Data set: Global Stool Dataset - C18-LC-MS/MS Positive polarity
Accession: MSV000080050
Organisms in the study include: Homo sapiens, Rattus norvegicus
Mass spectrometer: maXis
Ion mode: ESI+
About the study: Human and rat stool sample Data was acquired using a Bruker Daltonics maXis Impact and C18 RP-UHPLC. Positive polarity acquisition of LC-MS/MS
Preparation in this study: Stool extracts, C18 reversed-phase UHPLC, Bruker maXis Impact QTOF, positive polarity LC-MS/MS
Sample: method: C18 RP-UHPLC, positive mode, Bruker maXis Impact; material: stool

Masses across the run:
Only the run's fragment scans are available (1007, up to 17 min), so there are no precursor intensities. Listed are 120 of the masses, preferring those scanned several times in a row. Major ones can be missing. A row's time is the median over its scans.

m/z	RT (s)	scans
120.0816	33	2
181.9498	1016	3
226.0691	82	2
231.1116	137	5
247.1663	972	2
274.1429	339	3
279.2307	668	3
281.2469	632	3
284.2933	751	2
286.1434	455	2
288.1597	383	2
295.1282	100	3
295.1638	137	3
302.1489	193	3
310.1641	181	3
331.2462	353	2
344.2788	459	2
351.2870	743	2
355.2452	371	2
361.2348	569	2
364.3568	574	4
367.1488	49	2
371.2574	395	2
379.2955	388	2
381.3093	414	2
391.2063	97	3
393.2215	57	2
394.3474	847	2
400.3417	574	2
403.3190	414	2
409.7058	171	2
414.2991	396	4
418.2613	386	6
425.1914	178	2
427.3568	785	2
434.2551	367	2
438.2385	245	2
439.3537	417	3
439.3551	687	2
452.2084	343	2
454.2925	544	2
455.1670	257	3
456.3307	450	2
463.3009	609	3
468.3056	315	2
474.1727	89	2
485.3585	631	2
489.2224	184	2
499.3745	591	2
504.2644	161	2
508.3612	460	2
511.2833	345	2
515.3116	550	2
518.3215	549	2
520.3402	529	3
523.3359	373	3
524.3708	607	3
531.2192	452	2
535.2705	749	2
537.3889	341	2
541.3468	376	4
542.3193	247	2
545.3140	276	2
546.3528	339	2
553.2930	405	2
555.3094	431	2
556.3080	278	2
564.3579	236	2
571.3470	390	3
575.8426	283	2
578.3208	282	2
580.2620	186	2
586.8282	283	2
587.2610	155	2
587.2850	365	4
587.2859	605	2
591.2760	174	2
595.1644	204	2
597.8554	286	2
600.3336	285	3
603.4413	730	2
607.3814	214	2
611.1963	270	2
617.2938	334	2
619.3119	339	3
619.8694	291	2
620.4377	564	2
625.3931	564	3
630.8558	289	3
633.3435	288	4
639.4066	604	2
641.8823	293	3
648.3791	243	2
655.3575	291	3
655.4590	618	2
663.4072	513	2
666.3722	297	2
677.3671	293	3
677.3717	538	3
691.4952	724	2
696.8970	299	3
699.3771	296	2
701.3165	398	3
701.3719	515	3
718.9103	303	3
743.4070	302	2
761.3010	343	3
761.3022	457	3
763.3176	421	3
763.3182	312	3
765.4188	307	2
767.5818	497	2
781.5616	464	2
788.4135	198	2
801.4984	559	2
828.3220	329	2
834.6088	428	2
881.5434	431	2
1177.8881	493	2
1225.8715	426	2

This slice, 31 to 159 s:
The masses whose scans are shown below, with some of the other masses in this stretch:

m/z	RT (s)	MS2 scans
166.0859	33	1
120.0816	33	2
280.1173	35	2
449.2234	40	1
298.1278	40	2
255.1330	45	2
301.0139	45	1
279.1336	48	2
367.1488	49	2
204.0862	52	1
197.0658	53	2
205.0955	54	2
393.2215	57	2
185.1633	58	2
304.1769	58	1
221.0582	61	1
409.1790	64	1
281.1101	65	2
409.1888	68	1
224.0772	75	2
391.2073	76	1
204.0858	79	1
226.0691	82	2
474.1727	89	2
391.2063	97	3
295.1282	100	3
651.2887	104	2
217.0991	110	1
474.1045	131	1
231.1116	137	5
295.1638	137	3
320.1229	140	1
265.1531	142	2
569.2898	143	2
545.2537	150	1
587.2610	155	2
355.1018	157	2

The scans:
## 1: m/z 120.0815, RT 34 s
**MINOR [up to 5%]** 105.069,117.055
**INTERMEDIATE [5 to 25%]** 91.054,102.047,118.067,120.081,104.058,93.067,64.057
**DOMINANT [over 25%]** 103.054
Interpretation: Neutral losses: NH3 to 103.054. Fragments with one fitting formula: 103.054 C8H7+, 91.054 C7H7+. Possible markers: 91.054 (benzyl or tropylium). No confident formula. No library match.

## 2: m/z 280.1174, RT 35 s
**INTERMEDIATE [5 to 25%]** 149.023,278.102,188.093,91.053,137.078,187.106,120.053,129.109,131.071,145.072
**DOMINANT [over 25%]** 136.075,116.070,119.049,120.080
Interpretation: C14H18NO5+; most likely C14H17NO5 as [M+H]+. No structure assigned. Confidence 0.79.
Peaks: 149.023 C8H5O3+; 136.075 C8H10NO+; 120.080 C8H10N+; 119.049 C8H7O+; 116.070 C5H10NO2+; 91.053 C7H7+

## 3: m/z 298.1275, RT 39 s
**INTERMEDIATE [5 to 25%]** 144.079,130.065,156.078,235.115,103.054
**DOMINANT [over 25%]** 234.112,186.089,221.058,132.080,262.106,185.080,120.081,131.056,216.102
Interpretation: C14H20NO6+; most likely C14H19NO6 as [M+H]+. No structure assigned. Confidence 0.94.
Structure candidates for C14H19NO6 [M+H]+, most likely first: O=C(O)C(Cc1ccccc1)NCC1(O)OCC(O)C1O, p=0.28; O=CC(NC(Cc1ccccc1)C(=O)O)C(O)C(O)CO (in silico), p=0.05; O=C(O)C(Cc1ccccc1)N=CC(O)C(O)C(O)CO (in silico), p=0.03; something else, p=0.64
Peaks: 262.106 C14H16NO4+ (loss of 2 H2O); 234.112 C13H16NO3+ (loss of CH2O2 + H2O); 216.102 C13H14NO2+; 186.089 C12H12NO+; 185.080 C9H13O4+; 132.080 C9H10N+; 130.065 C9H8N+; 120.081 C8H10N+; 103.054 C8H7+

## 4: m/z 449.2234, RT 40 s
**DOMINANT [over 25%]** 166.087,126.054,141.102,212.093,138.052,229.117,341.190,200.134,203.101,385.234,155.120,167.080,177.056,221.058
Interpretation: No confident formula. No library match.

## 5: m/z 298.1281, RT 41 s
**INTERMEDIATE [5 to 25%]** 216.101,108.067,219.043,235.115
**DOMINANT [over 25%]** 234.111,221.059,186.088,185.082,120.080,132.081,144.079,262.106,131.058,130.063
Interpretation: C14H20NO6+; most likely C14H19NO6 as [M+H]+. No structure assigned. A better scan would help confirm this. Confidence 0.92.
Structure candidates for C14H19NO6 [M+H]+, most likely first: O=C(O)C(Cc1ccccc1)NCC1(O)OCC(O)C1O, p=0.25; O=CC(NC(Cc1ccccc1)C(=O)O)C(O)C(O)CO (in silico), p=0.05; something else, p=0.70
Peaks: 262.106 C14H16NO4+ (loss of 2 H2O); 234.111 C13H16NO3+ (loss of CH2O2 + H2O); 216.101 C13H14NO2+; 185.082 C12H11NO+•; 132.081 C9H10N+; 120.080 C8H10N+

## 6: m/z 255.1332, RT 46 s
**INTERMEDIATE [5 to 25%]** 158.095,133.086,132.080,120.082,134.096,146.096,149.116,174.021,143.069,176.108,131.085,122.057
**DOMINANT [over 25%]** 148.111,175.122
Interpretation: C12H19N2O4+; most likely C12H18N2O4 as [M+H]+. No structure assigned. Confidence 0.87.
Peaks: 175.122 C11H15N2+ (loss of CH4O4); 148.111 C10H14N+; 146.096 C10H12N+; 143.069 C7H11O3+; 134.096 C9H12N+; 133.086 C6H13O3+; 132.080 C9H10N+; 131.085 C10H11+

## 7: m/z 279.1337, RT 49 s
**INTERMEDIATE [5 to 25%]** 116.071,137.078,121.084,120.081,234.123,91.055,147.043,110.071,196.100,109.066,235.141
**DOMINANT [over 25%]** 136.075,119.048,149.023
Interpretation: Best ion formula, uncertain: C14H19N2O4+. Confidence 0.57.
Peaks: 149.023 C8H5O3+; 147.043 C9H7O2+; 136.075 C8H10NO+; 120.081 C8H10N+; 119.048 C8H7O+; 116.071 C5H10NO2+; 91.055 C7H7+

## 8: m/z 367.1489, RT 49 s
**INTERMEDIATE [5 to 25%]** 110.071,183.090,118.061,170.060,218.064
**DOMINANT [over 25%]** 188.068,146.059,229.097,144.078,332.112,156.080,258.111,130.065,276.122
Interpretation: [M+H]+ of C17H22N2O7; best candidate, uncertain: 1-beta-D-Glucopyranosyl-L-tryptophan, NC(Cc1cn(C2OC(CO)C(O)C(O)C2O)c2ccccc12)C(=O)O. Confidence 0.67.
Structure candidates for C17H22N2O7 [M+H]+, most likely first: 1-beta-D-Glucopyranosyl-L-tryptophan, NC(Cc1cn(C2OC(CO)C(O)C(O)C2O)c2ccccc12)C(=O)O, p=0.67; Tryptophan 2-C-mannoside, NC(Cc1c(C2OC(CO)C(O)C(O)C2O)[nH]c2ccccc12)C(=O)O, p=0.09; something else, p=0.24
Peaks: 332.112 C17H18NO6+ (loss of H2O + NH3); 276.122 C15H18NO4+ (loss of C2H5NO3); 258.111 C15H16NO3+; 229.097 C13H13N2O2+; 218.064 C8H12NO6+; 183.090 C12H11N2+; 170.060 C11H8NO+; 156.080 C11H10N+; 146.059 C9H8NO+; 130.065 C9H8N+

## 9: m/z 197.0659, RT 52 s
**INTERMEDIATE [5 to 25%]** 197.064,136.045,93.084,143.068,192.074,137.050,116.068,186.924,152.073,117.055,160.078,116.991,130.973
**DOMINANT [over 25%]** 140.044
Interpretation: The ion is C7H9N4O3+. A better scan would help confirm this. Much of the strong signal is not assigned to this ion.

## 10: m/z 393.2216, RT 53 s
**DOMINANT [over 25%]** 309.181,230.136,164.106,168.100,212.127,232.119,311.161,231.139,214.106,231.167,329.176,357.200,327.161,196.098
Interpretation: C17H33N2O8+; most likely C17H32N2O8 as [M+H]+. No structure assigned. Confidence 0.88. Likely class: Carboxylic acids and derivatives. A better scan would help confirm this.
Peaks: 357.200 C17H29N2O6+ (loss of 2 H2O); 309.181 C16H25N2O4+; 230.136 C11H20NO4+; 214.106 C10H16NO4+; 212.127 C11H18NO3+; 196.098 C13H12N2+•; 168.100 C9H14NO2+; 164.106 C10H14NO+

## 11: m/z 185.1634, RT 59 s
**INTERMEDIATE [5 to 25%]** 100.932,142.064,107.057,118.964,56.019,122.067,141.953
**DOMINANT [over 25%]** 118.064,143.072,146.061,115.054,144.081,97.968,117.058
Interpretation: No confident formula. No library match.

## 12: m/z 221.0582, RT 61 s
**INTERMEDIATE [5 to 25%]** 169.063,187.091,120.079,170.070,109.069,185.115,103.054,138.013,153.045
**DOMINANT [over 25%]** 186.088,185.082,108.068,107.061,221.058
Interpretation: C10H10ClN4+; most likely C10H9ClN4 as [M+H]+. No structure assigned. Confidence 0.92.
Structure candidates for C10H9ClN4 [M+H]+, most likely first: 4-N-(6-chloropyridazin-3-yl)benzene-1,4-diamine, Nc1ccc(Nc2ccc(Cl)nn2)cc1, p=0.28; 4-N-(5-chloropyrimidin-2-yl)benzene-1,4-diamine, Nc1ccc(Nc2ncc(Cl)cn2)cc1, p=0.04; Nc1ccc(Nc2nccc(Cl)n2)cc1 (in silico), p=0.03; something else, p=0.65
Peaks: 221.058 C10H10ClN4+ (precursor); 186.088 C10H10N4+•; 185.082 C10H9N4+ (loss of HCl); 170.070 C10H8N3+ (loss of H2ClN); 169.063 C10H7N3+•; 108.068 C6H8N2+•; 107.061 C6H7N2+; 103.054 C8H7+

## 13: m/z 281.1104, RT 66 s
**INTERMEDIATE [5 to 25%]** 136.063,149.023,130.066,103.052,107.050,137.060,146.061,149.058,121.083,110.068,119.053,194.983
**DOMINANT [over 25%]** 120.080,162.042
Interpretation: Fragments with one fitting formula: 120.080 C8H10N+, 107.050 C7H7O+. Possible markers: 120.080 (phenylalanine immonium). No confident formula. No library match.

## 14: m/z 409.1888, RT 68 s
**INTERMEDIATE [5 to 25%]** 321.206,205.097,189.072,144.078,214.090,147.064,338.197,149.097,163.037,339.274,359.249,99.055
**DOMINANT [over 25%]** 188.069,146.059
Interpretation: Best ion formula, uncertain: C22H25N4O4+. A better scan would help confirm this. Confidence 0.73.
Peaks: 321.206 C20H25N4+ (loss of C2O4); 205.097 C11H13N2O2+; 188.069 C11H10NO2+; 146.059 C9H8NO+; 99.055 C4H7N2O+

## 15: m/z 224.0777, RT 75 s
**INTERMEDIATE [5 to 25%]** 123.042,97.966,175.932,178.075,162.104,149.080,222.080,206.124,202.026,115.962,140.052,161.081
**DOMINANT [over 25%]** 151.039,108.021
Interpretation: Best ion formula, uncertain: C8H10N5O3+. The call may need more than this one scan.

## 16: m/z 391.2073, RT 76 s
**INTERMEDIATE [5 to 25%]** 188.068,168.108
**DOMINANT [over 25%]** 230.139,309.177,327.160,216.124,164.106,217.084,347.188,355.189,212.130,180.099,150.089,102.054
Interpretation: The ion is C17H31N2O8+. A better scan would help confirm this.

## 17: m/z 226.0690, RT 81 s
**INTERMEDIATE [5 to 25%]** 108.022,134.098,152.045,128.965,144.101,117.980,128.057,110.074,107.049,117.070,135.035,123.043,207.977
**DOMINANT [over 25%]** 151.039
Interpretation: Best ion formula, uncertain: C10H12NO5+. The call may need more than this one scan. Confidence 0.68.
Peaks: 151.039 C8H7O3+ (loss of C2H5NO2); 123.043 C7H7O2+; 117.070 C9H9+; 107.049 C7H7O+

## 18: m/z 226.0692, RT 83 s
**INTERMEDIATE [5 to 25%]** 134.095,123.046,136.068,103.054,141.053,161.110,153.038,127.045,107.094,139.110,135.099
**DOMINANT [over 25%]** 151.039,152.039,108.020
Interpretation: Best ion formula, uncertain: C10H12NO5+. The call may need more than this one scan. Confidence 0.62.
Structure candidates for C10H11NO5 [M+H]+, most likely first: 3-Methoxy-4-hydroxyhippuric acid, COc1cc(C(=O)NCC(=O)O)ccc1O, p=0.11; something else, p=0.89
Peaks: 151.039 C8H7O3+ (loss of C2H5NO2); 141.053 C7H9O3+ (loss of C3H3NO2); 108.020 C6H4O2+•; 103.054 C8H7+

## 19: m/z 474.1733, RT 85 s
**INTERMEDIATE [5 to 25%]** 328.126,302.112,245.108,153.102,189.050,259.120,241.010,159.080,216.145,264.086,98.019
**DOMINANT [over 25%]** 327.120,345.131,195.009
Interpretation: [M+H]+ of C20H23N7O7; a weak lead is Folinic acid, Nc1nc(=O)c2c([nH]1)NCC(CNc1ccc(C(=O)NC(CCC(=O)O)C(=O)O)cc1)N2C=O or something close to it. Confidence 0.56.
Structure candidates for C20H23N7O7 [M+H]+, most likely first: Folinic acid, Nc1nc(=O)c2c([nH]1)NCC(CNc1ccc(C(=O)NC(CCC(=O)O)C(=O)O)cc1)N2C=O, p=0.36; 10-Formyltetrahydrofolate, Nc1nc2c(c(=O)[nH]1)NC(CN(C=O)c1ccc(C(=O)NC(CCC(=O)O)C(=O)O)cc1)CN2, p=0.25; CN1C(=O)c2nc(N)nc(=O)n2CC1CNc1ccc(C(=O)NC(CCC(=O)O)C(=O)O)cc1, p=0.06; something else, p=0.33
Peaks: 302.112 C15H16N3O4+; 259.120 C15H17NO3+•; 216.145 C8H18N5O2+; 159.080 C11H11O+; 153.102 C8H13N2O+

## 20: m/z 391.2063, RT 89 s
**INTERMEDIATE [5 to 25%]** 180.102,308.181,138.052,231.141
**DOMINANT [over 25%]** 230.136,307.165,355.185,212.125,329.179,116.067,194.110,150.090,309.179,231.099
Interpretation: The ion is C17H31N2O8+. A better scan would help confirm this.

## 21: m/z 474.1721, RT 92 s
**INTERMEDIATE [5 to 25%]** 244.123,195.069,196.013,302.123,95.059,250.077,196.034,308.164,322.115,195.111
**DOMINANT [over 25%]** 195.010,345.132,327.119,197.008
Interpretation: Best ion formula, uncertain: C20H24N7O7+. Confidence 0.66.
Structure candidates for C20H23N7O7 [M+H]+, most likely first: Folinic acid, Nc1nc(=O)c2c([nH]1)NCC(CNc1ccc(C(=O)NC(CCC(=O)O)C(=O)O)cc1)N2C=O, p=0.36; 10-Formyltetrahydrofolate, Nc1nc2c(c(=O)[nH]1)NC(CN(C=O)c1ccc(C(=O)NC(CCC(=O)O)C(=O)O)cc1)CN2, p=0.14; CN1C(=O)c2nc(N)nc(=O)n2CC1CNc1ccc(C(=O)NC(CCC(=O)O)C(=O)O)cc1, p=0.04; N=c1nc(O)c2c([nH]1)N=CC(CNc1ccc(C(=O)NC(CCC(=O)O)C(=O)O)cc1)N2CO, p=0.04; something else, p=0.42
Peaks: 308.164 C18H20N4O+•; 250.077 C6H12N5O6+; 197.008 C8H5O6+; 196.034 C7H6N3O4+; 195.111 C8H13N5O+•

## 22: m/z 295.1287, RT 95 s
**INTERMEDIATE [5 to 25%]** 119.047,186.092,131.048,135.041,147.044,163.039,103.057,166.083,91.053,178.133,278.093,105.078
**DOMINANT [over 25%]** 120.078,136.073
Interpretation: C14H19N2O5+; most likely C14H18N2O5 as [M+H]+. No structure assigned. A better scan would help confirm this. Confidence 0.86.
Structure candidates for C14H18N2O5 [M+H]+, most likely first: Glutamylphenylalanine, NC(CCC(=O)NC(Cc1ccccc1)C(=O)O)C(=O)O, p=0.29; Gaburedin A, O=C(O)CCCNC(=O)NC(Cc1ccccc1)C(=O)O, p=0.05; something else, p=0.66
Peaks: 163.039 C9H7O3+; 147.044 C9H7O2+; 131.048 C9H7O+; 91.053 C7H7+

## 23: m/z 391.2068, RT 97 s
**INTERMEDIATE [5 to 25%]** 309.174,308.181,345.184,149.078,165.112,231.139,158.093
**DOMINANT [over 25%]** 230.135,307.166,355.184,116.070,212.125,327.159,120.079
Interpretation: The ion is C17H31N2O8+. A better scan would help confirm this.

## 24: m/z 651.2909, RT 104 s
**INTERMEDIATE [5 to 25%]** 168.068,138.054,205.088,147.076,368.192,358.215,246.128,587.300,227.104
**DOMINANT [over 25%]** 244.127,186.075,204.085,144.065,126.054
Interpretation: Fragments with one fitting formula: 147.076 C5H11N2O3+, 144.065 C6H10NO3+. No confident formula. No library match.

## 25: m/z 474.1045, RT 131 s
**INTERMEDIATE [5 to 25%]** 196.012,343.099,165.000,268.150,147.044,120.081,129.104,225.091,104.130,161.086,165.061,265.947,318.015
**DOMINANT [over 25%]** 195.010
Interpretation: Fragments with one fitting formula: 120.081 C8H10N+. Possible markers: 120.081 (phenylalanine immonium). No confident formula. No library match.

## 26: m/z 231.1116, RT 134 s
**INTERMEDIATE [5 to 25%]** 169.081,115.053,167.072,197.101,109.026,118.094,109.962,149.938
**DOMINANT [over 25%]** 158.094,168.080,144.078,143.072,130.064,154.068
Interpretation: The ion is C13H15N2O2+. Much of the strong signal is not assigned to this ion.

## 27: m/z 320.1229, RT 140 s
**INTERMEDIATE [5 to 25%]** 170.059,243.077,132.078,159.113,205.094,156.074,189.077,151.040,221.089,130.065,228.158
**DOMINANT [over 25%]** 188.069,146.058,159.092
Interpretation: C15H18N3O5+; most likely C15H17N3O5 as [M+H]+. No structure assigned.

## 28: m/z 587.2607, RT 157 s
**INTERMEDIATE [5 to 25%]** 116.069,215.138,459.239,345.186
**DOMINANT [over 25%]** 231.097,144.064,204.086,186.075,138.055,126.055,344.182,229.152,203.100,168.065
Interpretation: Fragments with one fitting formula: 144.064 C6H10NO3+, 138.055 C7H8NO2+. No confident formula. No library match.

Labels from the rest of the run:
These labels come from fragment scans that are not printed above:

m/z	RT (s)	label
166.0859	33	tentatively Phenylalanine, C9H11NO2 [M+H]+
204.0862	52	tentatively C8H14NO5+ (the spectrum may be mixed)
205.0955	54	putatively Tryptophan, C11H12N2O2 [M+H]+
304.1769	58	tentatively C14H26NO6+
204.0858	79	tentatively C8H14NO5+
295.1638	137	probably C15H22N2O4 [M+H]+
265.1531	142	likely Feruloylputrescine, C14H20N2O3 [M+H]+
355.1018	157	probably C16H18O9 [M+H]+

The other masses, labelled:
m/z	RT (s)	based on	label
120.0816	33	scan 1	unassigned
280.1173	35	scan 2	probably C14H17NO5 [M+H]+
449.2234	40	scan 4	unassigned
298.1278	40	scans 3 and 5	probably C14H19NO6 [M+H]+
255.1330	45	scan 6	probably C12H18N2O4 [M+H]+
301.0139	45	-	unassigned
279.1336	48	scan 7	tentatively C14H19N2O4+
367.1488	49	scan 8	tentatively 1-beta-D-Glucopyranosyl-L-tryptophan, C17H22N2O7 [M+H]+
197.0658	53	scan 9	probably C7H9N4O3+ (the spectrum may be mixed)
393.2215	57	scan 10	probably C17H32N2O8 [M+H]+
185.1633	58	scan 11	unassigned
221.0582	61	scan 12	probably C10H9ClN4 [M+H]+
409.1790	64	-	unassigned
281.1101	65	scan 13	unassigned
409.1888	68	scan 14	tentatively C22H25N4O4+
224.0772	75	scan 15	tentatively C8H10N5O3+
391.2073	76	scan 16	probably C17H31N2O8+
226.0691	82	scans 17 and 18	tentatively C10H12NO5+
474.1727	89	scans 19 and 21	tentatively Folinic acid or an isomer, C20H23N7O7 [M+H]+
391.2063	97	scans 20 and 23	probably C17H31N2O8+
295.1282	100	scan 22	probably C14H18N2O5 [M+H]+
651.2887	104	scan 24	unassigned
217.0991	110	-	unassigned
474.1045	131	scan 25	unassigned
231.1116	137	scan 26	probably C13H15N2O2+ (the spectrum may be mixed)
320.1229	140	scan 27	probably C15H17N3O5 [M+H]+
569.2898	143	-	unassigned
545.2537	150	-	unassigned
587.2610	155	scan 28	unassigned